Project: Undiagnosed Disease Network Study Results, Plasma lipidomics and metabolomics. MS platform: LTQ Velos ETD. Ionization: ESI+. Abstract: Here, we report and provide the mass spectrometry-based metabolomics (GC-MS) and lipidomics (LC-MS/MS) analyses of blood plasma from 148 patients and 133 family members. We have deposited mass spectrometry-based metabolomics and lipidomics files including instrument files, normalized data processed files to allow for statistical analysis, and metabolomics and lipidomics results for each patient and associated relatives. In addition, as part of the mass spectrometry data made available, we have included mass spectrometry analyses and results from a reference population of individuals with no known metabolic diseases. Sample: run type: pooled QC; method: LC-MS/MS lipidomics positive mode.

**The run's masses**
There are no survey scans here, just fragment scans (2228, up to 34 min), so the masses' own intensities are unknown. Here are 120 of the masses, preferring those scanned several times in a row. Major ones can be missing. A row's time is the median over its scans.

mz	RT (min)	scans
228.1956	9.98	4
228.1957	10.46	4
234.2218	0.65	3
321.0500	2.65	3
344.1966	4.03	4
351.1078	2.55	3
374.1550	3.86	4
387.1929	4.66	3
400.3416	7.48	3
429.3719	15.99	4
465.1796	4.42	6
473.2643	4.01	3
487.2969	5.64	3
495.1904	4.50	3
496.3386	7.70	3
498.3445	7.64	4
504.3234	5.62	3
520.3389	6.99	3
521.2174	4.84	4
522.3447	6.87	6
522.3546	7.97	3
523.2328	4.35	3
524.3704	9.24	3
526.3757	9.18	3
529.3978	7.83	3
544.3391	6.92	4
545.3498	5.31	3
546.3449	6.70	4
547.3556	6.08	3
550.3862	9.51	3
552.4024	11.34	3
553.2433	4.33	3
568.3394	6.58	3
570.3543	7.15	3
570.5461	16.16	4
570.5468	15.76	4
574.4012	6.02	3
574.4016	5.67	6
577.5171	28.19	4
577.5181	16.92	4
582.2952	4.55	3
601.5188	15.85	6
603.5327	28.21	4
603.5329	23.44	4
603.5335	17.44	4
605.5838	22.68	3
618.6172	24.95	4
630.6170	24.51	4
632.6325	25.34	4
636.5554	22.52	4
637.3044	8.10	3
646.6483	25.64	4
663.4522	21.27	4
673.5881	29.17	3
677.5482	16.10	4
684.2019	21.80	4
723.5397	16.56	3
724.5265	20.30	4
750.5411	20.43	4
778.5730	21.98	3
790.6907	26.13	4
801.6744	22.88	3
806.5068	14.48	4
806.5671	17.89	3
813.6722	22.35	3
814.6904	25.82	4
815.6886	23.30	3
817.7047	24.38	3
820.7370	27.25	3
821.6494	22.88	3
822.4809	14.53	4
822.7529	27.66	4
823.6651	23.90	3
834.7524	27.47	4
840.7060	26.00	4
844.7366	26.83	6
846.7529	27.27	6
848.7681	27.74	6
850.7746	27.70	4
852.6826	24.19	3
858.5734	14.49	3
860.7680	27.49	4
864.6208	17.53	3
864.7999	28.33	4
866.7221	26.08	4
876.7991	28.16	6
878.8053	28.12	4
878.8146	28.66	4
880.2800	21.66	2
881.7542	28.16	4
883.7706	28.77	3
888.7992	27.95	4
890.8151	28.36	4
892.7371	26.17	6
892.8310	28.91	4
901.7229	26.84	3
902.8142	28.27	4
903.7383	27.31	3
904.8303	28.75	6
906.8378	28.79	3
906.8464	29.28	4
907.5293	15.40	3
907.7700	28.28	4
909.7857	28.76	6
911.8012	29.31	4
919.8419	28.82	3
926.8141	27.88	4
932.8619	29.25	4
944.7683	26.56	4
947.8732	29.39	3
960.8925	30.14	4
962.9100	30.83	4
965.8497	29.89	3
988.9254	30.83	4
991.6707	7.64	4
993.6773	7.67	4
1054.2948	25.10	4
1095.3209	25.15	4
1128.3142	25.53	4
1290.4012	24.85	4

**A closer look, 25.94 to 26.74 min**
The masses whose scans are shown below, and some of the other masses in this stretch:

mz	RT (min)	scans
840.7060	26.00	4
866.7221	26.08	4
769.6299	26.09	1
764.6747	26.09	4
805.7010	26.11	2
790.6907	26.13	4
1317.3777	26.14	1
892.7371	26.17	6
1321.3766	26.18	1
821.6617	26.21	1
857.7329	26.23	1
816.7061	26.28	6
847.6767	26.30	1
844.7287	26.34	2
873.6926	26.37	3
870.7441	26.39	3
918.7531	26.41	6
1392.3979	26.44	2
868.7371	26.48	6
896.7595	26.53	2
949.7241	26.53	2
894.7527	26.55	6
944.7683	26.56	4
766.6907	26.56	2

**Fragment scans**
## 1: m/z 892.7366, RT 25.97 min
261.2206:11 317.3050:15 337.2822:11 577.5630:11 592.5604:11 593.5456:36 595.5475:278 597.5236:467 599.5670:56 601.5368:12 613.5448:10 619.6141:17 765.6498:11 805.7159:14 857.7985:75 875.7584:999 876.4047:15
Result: Tentative composition C57H98NO6+. A better scan would help confirm this. Much of the strong signal is not assigned to this ion.

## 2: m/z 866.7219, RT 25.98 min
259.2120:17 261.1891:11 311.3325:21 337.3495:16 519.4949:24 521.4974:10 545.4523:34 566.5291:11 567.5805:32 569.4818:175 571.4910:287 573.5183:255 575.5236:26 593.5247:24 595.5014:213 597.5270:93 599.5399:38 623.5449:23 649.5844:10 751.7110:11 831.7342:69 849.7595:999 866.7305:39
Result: Tentative composition C55H96NO6+. Much of the strong signal is not assigned to this ion.

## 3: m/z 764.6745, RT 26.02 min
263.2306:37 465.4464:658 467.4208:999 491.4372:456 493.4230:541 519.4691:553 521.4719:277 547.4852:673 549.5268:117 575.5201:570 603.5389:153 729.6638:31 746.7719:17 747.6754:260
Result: Ion formula C47H90NO6+; adduct and structure open.

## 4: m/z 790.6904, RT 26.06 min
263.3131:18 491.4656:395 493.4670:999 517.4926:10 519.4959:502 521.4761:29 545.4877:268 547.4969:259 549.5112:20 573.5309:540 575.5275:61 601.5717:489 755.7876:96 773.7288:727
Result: Ion formula C49H92NO6+; adduct and structure open. A better scan would help confirm this.

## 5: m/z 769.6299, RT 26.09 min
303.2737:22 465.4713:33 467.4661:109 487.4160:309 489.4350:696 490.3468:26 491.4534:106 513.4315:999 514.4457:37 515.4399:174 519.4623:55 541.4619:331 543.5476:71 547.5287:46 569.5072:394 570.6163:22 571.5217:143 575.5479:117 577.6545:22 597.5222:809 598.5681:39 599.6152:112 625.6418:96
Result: Ion C47H86NaO6+, likely [M+Na]+ of C47H86O6; structure open. Confidence 0.87. Class: Glycerolipids. A better scan would help confirm this.

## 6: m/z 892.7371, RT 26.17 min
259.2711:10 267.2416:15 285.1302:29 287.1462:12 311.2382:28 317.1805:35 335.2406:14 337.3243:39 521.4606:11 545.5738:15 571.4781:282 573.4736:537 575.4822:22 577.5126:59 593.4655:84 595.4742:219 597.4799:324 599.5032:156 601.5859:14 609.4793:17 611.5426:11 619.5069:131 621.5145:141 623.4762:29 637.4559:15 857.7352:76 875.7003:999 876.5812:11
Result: Fragments: 619.5069 C42H67O3+, 599.5032 C39H67O4+. Tentative composition C57H98NO6+.

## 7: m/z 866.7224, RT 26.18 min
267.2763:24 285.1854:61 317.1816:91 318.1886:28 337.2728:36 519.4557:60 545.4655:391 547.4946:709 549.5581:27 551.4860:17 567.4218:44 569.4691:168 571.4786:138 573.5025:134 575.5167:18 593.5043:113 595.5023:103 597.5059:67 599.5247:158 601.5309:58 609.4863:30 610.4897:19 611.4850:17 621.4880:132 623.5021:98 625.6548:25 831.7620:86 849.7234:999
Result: Assigned product ions: 623.5021 C41H67O4+, 621.4880 C41H65O4+, 599.5247 C36H71O6+, 573.5025 C41H65O+, 547.4946 C32H67O6+, 285.1854 C19H25O2+. Tentative composition C55H96NO6+. Confidence 0.84.

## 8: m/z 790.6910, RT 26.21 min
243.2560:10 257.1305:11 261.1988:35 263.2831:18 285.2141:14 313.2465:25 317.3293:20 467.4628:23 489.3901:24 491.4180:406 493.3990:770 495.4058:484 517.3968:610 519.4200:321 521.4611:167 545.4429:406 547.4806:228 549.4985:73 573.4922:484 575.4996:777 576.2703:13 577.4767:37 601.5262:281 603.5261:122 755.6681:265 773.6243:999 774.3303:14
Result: Tentative composition C49H92NO6+.

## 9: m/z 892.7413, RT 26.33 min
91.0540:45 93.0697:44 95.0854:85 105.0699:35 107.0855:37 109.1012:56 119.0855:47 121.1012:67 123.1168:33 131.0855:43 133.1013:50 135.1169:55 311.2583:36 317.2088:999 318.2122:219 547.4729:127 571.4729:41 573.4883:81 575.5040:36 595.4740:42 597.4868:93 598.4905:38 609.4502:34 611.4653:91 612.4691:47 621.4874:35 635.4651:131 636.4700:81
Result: Ion formula C57H98NO6+; adduct and structure open.

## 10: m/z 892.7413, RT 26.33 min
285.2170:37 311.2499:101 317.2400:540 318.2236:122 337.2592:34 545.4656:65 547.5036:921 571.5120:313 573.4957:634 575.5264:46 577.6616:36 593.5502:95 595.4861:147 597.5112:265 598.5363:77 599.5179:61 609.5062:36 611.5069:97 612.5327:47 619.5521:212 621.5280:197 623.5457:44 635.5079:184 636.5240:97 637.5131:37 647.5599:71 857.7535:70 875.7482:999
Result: Tentative composition C57H98NO6+. A better scan would help confirm this.

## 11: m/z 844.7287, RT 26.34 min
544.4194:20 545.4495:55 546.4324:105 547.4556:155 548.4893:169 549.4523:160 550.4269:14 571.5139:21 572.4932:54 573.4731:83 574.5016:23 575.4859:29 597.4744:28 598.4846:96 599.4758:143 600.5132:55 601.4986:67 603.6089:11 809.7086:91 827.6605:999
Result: Tentative composition C53H96NO6+. What was isolated is the M+2 isotope of that ion.

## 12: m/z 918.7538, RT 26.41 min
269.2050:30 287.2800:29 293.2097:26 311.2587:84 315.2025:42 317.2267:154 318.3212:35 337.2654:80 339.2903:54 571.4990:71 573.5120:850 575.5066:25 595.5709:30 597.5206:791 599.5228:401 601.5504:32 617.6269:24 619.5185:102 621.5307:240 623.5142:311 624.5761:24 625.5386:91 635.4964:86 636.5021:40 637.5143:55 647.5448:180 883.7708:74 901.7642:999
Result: Peaks explained: 625.5386 C38H73O6+, 599.5228 C36H71O6+, 317.2267 C24H29+. Ion formula C59H100NO6+; adduct and structure open.

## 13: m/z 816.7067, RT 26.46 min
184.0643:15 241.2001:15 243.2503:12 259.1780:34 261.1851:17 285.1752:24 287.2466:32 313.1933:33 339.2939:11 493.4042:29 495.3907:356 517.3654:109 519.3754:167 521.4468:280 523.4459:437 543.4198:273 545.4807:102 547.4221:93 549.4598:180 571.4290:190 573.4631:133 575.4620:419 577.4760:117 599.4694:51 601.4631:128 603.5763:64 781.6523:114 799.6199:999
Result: Tentative composition C51H94NO6+. Much of the strong signal is not assigned to this ion.

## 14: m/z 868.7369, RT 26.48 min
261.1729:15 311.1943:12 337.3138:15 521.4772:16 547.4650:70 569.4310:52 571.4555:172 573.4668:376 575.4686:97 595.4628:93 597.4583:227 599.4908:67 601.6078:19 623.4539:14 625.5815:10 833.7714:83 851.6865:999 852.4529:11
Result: Tentative composition C55H98NO6+. Much of the strong signal is not assigned to this ion.

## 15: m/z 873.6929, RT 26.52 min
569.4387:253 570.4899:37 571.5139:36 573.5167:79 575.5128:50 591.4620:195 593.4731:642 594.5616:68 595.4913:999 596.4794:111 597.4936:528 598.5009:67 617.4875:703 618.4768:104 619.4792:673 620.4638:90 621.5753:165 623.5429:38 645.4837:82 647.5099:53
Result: Tentative composition C55H94NaO6+. A better scan would help confirm this.

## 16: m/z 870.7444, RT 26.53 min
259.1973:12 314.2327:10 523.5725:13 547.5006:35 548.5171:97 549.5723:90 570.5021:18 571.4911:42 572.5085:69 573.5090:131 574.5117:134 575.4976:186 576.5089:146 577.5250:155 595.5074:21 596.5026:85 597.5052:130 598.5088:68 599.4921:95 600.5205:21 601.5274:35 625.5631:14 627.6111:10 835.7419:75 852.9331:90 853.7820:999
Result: Ion formula C55H98NO6+; adduct and structure open. What was isolated is the M+2 isotope of that ion.

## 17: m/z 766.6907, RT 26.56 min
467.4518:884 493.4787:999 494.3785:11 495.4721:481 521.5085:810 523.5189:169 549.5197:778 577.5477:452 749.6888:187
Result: Ion formula C47H92NO6+; adduct and structure open. A better scan would help confirm this.

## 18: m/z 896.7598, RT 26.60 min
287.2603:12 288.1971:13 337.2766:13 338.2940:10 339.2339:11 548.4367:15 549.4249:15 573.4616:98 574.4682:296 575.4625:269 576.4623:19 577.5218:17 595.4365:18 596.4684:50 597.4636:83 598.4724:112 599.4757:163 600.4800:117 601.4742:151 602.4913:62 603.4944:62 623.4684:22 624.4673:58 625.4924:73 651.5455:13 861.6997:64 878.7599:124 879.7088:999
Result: Ion formula C57H100NO6+; adduct and structure open. What was isolated is the M+2 isotope of that ion.

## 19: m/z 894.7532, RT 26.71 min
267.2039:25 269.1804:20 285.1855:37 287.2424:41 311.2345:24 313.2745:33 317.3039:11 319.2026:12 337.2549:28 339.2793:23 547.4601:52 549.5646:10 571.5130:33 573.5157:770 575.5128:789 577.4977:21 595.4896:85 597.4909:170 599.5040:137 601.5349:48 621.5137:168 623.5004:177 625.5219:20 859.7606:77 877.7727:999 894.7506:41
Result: Assigned product ions: 601.5349 C43H69O+, 599.5040 C39H67O4+. Ion formula C57H100NO6+; adduct and structure open.

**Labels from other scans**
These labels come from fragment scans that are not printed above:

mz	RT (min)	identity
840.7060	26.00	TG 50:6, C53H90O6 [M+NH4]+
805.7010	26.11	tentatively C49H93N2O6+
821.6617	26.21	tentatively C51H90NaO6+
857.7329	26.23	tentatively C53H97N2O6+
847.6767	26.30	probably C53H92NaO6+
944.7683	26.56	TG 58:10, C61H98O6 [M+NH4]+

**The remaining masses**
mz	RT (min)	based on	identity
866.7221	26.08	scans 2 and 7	tentatively C55H96NO6+ (the spectrum may be mixed)
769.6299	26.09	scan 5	probably C47H86O6 [M+Na]+
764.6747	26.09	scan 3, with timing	probably [M+NH4]+ of the molecule that gives 769.6299 (C47H86O6)
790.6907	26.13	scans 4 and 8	probably C49H92NO6+
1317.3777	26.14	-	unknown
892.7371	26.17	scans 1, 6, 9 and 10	tentatively C57H98NO6+ (the spectrum may be mixed)
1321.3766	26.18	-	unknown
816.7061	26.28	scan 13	tentatively C51H94NO6+ (the spectrum may be mixed)
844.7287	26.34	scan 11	perhaps an isotope peak of C53H96NO6+
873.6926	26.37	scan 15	tentatively C55H94NaO6+
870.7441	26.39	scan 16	perhaps an isotope peak of C55H98NO6+
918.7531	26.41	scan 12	probably C59H100NO6+
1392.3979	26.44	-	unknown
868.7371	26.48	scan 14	tentatively C55H98NO6+ (the spectrum may be mixed)
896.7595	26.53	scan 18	perhaps an isotope peak of C57H100NO6+
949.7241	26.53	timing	probably [M+Na]+ of the molecule that gives 944.7683 (TG 58:10)
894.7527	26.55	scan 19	probably C57H100NO6+
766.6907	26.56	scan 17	probably C47H92NO6+

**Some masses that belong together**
- At 26.09 min, 2 masses probably come from one molecule, C47H86O6: 769.6299 [M+Na]+ and 764.6747 [M+NH4]+.
- At 26.56 min, 2 masses probably come from one molecule, TG 58:10 (C61H98O6): 944.7683 [M+NH4]+ and 949.7241 [M+Na]+.